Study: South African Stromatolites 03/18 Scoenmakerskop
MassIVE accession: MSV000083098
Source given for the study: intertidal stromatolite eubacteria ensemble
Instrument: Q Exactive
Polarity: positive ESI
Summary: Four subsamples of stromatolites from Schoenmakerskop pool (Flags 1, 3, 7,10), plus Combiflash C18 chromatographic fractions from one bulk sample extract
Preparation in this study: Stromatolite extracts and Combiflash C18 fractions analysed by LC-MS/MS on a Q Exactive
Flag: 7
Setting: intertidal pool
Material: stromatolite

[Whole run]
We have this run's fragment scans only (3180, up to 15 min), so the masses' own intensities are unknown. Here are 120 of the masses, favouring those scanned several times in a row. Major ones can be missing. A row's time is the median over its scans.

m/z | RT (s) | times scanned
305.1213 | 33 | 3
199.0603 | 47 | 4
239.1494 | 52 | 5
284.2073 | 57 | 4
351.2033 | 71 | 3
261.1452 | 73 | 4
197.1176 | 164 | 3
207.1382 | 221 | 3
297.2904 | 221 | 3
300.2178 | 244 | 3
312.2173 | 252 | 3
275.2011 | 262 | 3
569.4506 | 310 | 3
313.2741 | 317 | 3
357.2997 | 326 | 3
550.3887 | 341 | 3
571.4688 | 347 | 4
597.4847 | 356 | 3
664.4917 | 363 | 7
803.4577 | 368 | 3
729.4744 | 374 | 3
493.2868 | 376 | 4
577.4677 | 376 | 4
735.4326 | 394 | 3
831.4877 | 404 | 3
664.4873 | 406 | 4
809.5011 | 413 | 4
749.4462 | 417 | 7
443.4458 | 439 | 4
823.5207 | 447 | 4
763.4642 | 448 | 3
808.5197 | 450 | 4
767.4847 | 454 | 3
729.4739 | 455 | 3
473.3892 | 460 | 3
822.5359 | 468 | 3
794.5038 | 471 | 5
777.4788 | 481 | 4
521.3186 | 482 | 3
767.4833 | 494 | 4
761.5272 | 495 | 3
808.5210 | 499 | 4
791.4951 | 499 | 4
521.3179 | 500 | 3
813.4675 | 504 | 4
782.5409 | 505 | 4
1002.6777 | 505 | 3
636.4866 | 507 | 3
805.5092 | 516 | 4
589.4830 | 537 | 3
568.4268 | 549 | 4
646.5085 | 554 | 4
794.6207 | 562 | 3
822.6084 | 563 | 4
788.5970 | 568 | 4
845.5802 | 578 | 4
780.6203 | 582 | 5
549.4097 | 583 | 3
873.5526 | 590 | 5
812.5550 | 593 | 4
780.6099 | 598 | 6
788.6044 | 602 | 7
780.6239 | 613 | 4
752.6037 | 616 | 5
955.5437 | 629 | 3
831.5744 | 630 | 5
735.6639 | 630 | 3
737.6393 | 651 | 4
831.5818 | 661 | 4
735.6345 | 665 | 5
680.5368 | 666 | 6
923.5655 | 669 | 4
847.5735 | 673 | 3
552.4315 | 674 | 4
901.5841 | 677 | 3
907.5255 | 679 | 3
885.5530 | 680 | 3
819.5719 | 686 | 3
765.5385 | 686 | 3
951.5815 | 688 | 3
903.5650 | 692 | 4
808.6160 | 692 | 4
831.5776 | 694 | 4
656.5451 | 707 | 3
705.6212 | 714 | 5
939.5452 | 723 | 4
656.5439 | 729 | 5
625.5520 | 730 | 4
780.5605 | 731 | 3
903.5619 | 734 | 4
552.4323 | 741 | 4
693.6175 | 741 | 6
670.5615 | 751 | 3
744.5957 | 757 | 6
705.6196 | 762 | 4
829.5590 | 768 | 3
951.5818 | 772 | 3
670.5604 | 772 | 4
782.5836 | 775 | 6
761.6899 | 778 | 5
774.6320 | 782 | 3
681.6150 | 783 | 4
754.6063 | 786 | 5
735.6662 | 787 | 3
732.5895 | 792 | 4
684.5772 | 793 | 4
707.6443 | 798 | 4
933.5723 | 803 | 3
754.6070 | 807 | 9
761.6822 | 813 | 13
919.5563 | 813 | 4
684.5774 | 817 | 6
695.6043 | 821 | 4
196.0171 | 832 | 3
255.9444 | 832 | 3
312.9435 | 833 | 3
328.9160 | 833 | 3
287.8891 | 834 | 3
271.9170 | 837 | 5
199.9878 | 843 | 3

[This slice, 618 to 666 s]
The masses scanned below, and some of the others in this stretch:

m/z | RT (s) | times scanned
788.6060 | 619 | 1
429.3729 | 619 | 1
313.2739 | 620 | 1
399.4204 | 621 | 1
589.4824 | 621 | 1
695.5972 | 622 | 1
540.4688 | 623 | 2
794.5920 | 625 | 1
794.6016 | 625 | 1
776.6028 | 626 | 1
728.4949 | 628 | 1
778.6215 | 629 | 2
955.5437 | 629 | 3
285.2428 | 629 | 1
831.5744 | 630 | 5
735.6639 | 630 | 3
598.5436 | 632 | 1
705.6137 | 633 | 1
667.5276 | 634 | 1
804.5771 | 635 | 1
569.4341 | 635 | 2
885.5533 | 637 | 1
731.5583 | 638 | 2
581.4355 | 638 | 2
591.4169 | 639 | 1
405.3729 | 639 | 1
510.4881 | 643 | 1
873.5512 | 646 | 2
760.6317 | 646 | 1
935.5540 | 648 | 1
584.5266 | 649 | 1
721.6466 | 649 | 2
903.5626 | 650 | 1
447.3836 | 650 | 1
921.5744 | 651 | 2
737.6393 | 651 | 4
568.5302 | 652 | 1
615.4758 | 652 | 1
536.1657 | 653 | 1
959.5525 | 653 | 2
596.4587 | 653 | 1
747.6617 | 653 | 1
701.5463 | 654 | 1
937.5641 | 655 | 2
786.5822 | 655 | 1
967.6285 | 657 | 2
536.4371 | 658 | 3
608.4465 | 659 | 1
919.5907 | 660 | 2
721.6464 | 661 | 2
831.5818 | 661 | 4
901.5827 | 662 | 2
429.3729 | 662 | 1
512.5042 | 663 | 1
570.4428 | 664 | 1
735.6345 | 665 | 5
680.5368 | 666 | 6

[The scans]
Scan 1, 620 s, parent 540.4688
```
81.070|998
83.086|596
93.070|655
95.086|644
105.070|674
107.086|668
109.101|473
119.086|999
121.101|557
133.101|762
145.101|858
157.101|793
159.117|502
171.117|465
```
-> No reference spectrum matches. No formula scored well. By mass alone: 171.117 C13H15+, 159.117 C12H15+, 157.101 C12H13+, 145.101 C11H13+, 133.101 C10H13+, 121.101 C9H13+, 119.086 C9H11+, 109.101 C8H13+, 107.086 C8H11+, 105.070 C8H9+, 95.086 C7H11+, 93.070 C7H9+, 83.086 C6H11+, 81.070 C6H9+.

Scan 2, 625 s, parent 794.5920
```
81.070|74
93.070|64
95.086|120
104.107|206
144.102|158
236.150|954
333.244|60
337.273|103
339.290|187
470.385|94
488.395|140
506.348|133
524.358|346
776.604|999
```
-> DGTS or DGTA betaine lipid; DGTS 39:8; C49H79NO7; [M+H]+.
Peaks: 81.070 C6H9+; 93.070 C7H9+; 95.086 C7H11+; 144.102 C7H14NO2+; 236.150 C10H22NO5+; 333.244 C21H33O3+; 337.273 C21H37O3+; 339.290 C21H39O3+; 470.385 C27H52NO5+; 488.395 C27H54NO6+; 506.348 C29H48NO6+; 524.358 C29H50NO7+

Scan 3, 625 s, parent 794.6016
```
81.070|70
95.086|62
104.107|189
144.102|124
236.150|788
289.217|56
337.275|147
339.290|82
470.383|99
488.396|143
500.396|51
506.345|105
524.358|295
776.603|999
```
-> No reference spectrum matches. No formula scored well. By mass alone: 144.102 C7H14NO2+, 104.107 C5H14NO+, 95.086 C7H11+, 81.070 C6H9+.

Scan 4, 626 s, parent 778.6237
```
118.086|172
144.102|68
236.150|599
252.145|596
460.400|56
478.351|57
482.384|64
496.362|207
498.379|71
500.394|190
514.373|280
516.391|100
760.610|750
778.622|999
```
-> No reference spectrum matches. No formula scored well. By mass alone: 144.102 C7H14NO2+, 118.086 C5H12NO2+.

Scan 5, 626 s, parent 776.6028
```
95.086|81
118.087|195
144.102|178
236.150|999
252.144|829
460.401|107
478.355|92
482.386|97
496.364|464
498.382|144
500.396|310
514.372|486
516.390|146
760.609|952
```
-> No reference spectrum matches. No formula scored well. By mass alone: 118.087 C5H12NO2+, 95.086 C7H11+.

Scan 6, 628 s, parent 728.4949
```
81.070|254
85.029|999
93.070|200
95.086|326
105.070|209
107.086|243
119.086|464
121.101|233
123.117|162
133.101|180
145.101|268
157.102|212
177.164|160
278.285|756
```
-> Best ion formula, uncertain: C39H70NO11+.
Peaks: 81.070 C6H9+; 85.029 C4H5O2+; 93.070 C7H9+; 95.086 C7H11+; 105.070 C8H9+; 107.086 C8H11+; 119.086 C9H11+; 121.101 C9H13+; 123.117 C9H15+; 133.101 C10H13+; 145.101 C11H13+; 157.102 C12H13+; 177.164 C13H21+; 278.285 C19H36N+

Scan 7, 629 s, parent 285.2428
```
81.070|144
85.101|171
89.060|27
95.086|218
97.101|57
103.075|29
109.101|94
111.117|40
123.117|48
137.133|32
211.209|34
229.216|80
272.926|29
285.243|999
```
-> Composition C17H33O3+; not identified further.
Peaks: 81.070 C6H9+; 85.101 C6H13+; 95.086 C7H11+; 97.101 C7H13+; 103.075 C5H11O2+; 109.101 C8H13+; 111.117 C8H15+; 123.117 C9H15+; 137.133 C10H17+; 229.216 C14H29O2+ (loss of C3H4O); 285.243 C17H33O3+ precursor

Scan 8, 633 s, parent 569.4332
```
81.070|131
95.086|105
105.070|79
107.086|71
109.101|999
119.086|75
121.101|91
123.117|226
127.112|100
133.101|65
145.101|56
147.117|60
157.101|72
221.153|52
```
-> Composition C40H57O2+; not identified further.
Peaks: 81.070 C6H9+; 95.086 C7H11+; 105.070 C8H9+; 107.086 C8H11+; 109.101 C8H13+; 119.086 C9H11+; 121.101 C9H13+; 123.117 C9H15+; 127.112 C8H15O+; 133.101 C10H13+; 145.101 C11H13+; 147.117 C11H15+; 157.101 C12H13+; 221.153 C14H21O2+

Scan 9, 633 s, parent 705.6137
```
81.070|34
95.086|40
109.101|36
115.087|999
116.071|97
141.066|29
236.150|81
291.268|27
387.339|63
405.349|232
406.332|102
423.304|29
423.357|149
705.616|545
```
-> Likely formula C43H80N2O5 ([M+H]+, ion C43H81N2O5+). Likely class: Carboxylic acids and derivatives.
Peaks: 95.086 C7H11+; 115.087 C5H11N2O+; 116.071 C5H10NO2+; 236.150 C10H22NO5+; 387.339 C25H43N2O+; 405.349 C25H45N2O2+; 406.332 C25H44NO3+; 423.357 C25H47N2O3+; 705.616 C43H81N2O5+ precursor
Structure candidates for C43H80N2O5 [M+H]+, most likely first: CCCCCCCCC=CCCCCCCCC(=O)OC(CCCCCCCC=CCCCCCCCC)CC(=O)NC(CCCN)C(=O)O (in silico) (19%); CCCCCCCCC=CCCCCCCCC(=O)OC(C=CCCCCCCCC)CCCCCCCCC(=O)NC(CCCN)C(=O)O (6%); none of these (75%)

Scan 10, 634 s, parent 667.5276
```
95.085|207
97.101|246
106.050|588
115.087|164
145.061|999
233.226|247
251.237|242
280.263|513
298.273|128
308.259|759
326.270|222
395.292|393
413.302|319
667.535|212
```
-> Likely formula C38H70N2O7 ([M+H]+, ion C38H71N2O7+).
Peaks: 95.085 C7H11+; 97.101 C7H13+; 106.050 C3H8NO3+; 115.087 C5H11N2O+; 145.061 C5H9N2O3+; 233.226 C17H29+; 251.237 C17H31O+; 280.263 C18H34NO+; 298.273 C18H36NO2+; 308.259 C19H34NO2+; 326.270 C19H36NO3+; 395.292 C22H39N2O4+; 413.302 C22H41N2O5+
Structure candidates for C38H70N2O7 [M+H]+, most likely first: CCCCCCC=CCCCCCCCC(=O)OC(CCCCCCCC)CCCCCCCC(=O)NCC(=O)NC(CO)C(=O)O (11%); CC(C)CCCCCCCCC=CCCC(=O)OC(CCCCCCCCCCCC(C)C)CC(=O)NCC(=O)NC(CO)C(=O)O (in silico) (3%); none of these (86%)

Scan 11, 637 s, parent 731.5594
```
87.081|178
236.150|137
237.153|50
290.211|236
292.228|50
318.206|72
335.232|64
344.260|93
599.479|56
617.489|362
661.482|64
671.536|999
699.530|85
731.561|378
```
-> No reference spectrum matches. Ranked ion formulas (unconfirmed): C43H75N2O7+, score 0.19. Neutral losses: C2H4O2 to 671.536. By mass alone: 87.081 C5H11O+.

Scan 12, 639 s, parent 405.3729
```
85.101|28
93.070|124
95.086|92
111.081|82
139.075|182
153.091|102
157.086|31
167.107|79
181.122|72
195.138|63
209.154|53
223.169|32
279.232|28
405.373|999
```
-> Precursor ion composition C27H49O2+; no structure assigned.
Peaks: 85.101 C6H13+; 93.070 C7H9+; 95.086 C7H11+; 111.081 C7H11O+; 139.075 C8H11O2+; 153.091 C9H13O2+; 167.107 C10H15O2+; 181.122 C11H17O2+; 195.138 C12H19O2+; 209.154 C13H21O2+; 223.169 C14H23O2+; 279.232 C18H31O2+; 405.373 C27H49O2+ precursor

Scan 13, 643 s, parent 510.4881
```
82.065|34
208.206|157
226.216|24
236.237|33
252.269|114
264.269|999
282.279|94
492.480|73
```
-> The fragments point to ceramide: Cer 18:1;O2/14:0, C32H63NO3, [M+H]+.
Peaks: 208.206 C14H26N+; 252.269 C17H34N+; 264.269 C18H34N+; 282.279 C18H36NO+; 492.480 C32H62NO2+ (loss of H2O)

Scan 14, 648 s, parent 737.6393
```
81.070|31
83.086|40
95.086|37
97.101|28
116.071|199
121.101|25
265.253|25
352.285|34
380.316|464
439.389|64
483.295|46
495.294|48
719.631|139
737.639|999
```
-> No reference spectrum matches. Ranked ion formulas (unconfirmed): C44H85N2O6+, score 0.53. If right, neutral C44H84N2O6, [M+H]+. Under C44H85N2O6+: peaks explained: 719.631 C44H83N2O5+, 439.389 C26H51N2O3+, 380.316 C23H42NO3+, 352.285 C21H38NO3+, 265.253 C18H33O+, 121.101 C9H13+, 116.071 C5H10NO2+, 97.101 C7H13+, 95.086 C7H11+, 83.086 C6H11+, 81.070 C6H9+. Neutral losses: H2O to 719.631.

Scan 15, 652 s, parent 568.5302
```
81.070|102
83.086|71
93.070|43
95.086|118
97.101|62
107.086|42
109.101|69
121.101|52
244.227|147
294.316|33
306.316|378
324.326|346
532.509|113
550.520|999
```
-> [M+H]+ of Cer 35:1;O3, C35H69NO4.
Peaks: 81.070 C6H9+; 83.086 C6H11+; 93.070 C7H9+; 95.086 C7H11+; 97.101 C7H13+; 107.086 C8H11+; 109.101 C8H13+; 121.101 C9H13+; 244.227 C14H30NO2+; 306.316 C21H40N+; 324.326 C21H42NO+; 532.509 C35H66NO2+ (loss of 2 H2O); 550.520 C35H68NO3+ (loss of H2O)

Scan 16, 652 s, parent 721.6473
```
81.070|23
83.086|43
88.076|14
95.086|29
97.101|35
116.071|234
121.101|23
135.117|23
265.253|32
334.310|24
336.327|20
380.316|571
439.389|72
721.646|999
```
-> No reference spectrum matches. Ranked ion formulas (unconfirmed): C44H85N2O5+, score 0.25. By mass alone: 116.071 C5H10NO2+, 97.101 C7H13+, 83.086 C6H11+.

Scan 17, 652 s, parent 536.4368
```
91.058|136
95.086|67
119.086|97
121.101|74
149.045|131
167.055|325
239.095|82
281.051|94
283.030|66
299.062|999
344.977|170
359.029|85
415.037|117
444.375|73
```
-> Reads as siloxane background ion.

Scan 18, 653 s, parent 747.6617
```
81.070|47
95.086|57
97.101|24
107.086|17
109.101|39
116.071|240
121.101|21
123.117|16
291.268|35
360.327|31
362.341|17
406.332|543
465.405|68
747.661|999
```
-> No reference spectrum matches. Ranked ion formulas (unconfirmed): C46H87N2O5+, score 0.37. By mass alone: 116.071 C5H10NO2+, 109.101 C8H13+, 95.086 C7H11+, 81.070 C6H9+.

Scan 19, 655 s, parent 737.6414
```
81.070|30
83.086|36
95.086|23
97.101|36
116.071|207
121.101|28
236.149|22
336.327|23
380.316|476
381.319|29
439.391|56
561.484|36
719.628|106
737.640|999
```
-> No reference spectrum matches. Ranked ion formulas (unconfirmed): C44H85N2O6+, score 0.64. If right, neutral C44H84N2O6, [M+H]+. Under C44H85N2O6+: assigned ions: 719.628 C44H83N2O5+, 561.484 C31H65N2O6+, 439.391 C26H51N2O3+, 380.316 C23H42NO3+, 336.327 C22H42NO+, 236.149 C10H22NO5+, 121.101 C9H13+, 116.071 C5H10NO2+, 97.101 C7H13+, 95.086 C7H11+, 83.086 C6H11+, 81.070 C6H9+.

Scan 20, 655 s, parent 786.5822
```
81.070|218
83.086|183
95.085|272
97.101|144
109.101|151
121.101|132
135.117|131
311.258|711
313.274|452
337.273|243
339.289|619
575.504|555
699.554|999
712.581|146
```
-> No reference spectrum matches. No formula scored well. Neutral losses: C2H2O3 to 712.581. By mass alone: 135.117 C10H15+, 121.101 C9H13+, 109.101 C8H13+, 97.101 C7H13+, 95.085 C7H11+, 83.086 C6H11+, 81.070 C6H9+.

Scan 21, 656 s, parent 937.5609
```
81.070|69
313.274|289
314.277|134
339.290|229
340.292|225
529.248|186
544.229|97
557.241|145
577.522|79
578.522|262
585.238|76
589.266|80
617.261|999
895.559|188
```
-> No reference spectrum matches. No formula scored well. By mass alone: 81.070 C6H9+.

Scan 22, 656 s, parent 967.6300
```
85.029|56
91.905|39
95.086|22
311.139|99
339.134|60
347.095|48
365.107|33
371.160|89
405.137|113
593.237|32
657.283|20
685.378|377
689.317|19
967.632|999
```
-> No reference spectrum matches. No formula scored well. By mass alone: 95.086 C7H11+, 85.029 C4H5O2+.

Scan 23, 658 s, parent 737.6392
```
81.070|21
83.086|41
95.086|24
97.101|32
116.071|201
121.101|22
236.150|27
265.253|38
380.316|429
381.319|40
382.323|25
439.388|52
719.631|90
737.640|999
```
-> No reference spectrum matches. Ranked ion formulas (unconfirmed): C44H85N2O6+, score 0.56. If right, neutral C44H84N2O6, [M+H]+. Under C44H85N2O6+: fragment formulas: 719.631 C44H83N2O5+, 439.388 C26H51N2O3+, 380.316 C23H42NO3+, 265.253 C18H33O+, 236.150 C10H22NO5+, 121.101 C9H13+, 116.071 C5H10NO2+, 97.101 C7H13+, 95.086 C7H11+, 83.086 C6H11+, 81.070 C6H9+. Neutral losses: H2O to 719.631.

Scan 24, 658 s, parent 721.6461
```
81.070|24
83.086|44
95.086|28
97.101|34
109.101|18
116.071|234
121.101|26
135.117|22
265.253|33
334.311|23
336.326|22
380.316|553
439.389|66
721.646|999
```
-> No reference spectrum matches. Ranked ion formulas (unconfirmed): C44H85N2O5+, score 0.38. By mass alone: 116.071 C5H10NO2+, 97.101 C7H13+, 95.086 C7H11+, 83.086 C6H11+.

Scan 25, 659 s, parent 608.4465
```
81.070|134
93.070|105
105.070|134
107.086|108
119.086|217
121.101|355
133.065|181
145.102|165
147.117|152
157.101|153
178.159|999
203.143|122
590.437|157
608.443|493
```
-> Best ion formula, uncertain: C42H58NO2+. Another ion of the same compound would help confirm this.
Peaks: 81.070 C6H9+; 93.070 C7H9+; 105.070 C8H9+; 107.086 C8H11+; 119.086 C9H11+; 121.101 C9H13+; 133.065 C9H9O+; 145.102 C11H13+; 147.117 C11H15+; 157.101 C12H13+; 178.159 C12H20N+; 203.143 C14H19O+; 590.437 C42H56NO+ (loss of H2O); 608.443 C42H58NO2+ precursor

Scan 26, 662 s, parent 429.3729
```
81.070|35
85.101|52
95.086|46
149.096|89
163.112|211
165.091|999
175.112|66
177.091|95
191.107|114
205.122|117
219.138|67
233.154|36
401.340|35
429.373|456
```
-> Composition C29H49O2+; not identified further.
Peaks: 85.101 C6H13+; 95.086 C7H11+; 149.096 C10H13O+; 163.112 C11H15O+; 165.091 C10H13O2+; 175.112 C12H15O+; 177.091 C11H13O2+; 191.107 C12H15O2+; 205.122 C13H17O2+; 219.138 C14H19O2+; 429.373 C29H49O2+ precursor

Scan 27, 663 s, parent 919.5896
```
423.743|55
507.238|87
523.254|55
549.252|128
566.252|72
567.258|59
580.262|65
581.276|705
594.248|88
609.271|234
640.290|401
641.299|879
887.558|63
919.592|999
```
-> Best ion formula, uncertain: C56H77N4O7+. The selected precursor is its M+2 isotope peak.

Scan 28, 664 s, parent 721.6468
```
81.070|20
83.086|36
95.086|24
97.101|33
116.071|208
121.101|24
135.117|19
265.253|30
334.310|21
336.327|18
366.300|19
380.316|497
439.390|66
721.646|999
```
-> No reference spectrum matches. Ranked ion formulas (unconfirmed): C44H85N2O5+, score 0.37. By mass alone: 116.071 C5H10NO2+, 97.101 C7H13+, 83.086 C6H11+.

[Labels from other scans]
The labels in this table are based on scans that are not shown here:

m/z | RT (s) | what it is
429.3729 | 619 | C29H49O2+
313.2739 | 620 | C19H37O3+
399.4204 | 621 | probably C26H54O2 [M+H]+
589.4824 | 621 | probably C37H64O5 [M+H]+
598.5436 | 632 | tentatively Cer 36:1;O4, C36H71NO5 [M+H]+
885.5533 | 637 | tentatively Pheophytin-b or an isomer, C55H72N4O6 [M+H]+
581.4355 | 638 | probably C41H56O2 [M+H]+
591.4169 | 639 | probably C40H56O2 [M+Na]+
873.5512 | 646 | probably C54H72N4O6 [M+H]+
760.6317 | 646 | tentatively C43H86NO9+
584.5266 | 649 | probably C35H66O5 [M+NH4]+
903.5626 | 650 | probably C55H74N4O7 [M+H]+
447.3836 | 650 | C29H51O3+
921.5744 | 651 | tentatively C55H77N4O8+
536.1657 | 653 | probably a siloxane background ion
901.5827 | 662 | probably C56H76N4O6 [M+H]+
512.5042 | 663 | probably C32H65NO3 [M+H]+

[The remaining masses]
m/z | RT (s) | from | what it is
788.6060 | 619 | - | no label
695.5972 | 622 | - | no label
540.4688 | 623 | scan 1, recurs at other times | no label (perhaps background, or a peak's tail)
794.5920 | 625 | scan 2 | DGTS 39:8, C49H79NO7 [M+H]+
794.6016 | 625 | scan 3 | no label
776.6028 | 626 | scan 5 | no label
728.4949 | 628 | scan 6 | tentatively C39H70NO11+
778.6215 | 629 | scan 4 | no label
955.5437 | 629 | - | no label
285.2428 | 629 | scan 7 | C17H33O3+
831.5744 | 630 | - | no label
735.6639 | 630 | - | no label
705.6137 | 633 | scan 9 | probably C43H80N2O5 [M+H]+
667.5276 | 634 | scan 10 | probably C38H70N2O7 [M+H]+
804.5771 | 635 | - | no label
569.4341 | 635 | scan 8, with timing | probably [M+H]+ of the molecule that gives 591.4169 (C40H56O2)
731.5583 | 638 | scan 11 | no label
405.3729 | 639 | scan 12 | C27H49O2+
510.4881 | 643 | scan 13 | Cer 18:1;O2/14:0, C32H63NO3 [M+H]+
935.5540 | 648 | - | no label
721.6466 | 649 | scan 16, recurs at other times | no label (perhaps background, or a peak's tail)
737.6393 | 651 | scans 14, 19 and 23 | no label
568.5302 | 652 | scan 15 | Cer 35:1;O3, C35H69NO4 [M+H]+
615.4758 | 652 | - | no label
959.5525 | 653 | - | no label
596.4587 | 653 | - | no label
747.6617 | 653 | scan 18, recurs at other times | no label (perhaps background, or a peak's tail)
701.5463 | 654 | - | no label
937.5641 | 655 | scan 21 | no label
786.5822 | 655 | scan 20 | no label
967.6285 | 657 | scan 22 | no label
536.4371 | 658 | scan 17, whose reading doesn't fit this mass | no label
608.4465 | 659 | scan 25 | tentatively C42H58NO2+
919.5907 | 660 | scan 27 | perhaps an isotope peak of C56H77N4O7+
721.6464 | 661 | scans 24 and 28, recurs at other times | no label (perhaps background, or a peak's tail)
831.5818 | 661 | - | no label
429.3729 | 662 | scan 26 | C29H49O2+
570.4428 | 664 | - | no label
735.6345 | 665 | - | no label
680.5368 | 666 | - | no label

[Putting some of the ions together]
- At 639 s, 2 masses probably come from one molecule, C40H56O2: 591.4169 [M+Na]+ and 569.4341 [M+H]+.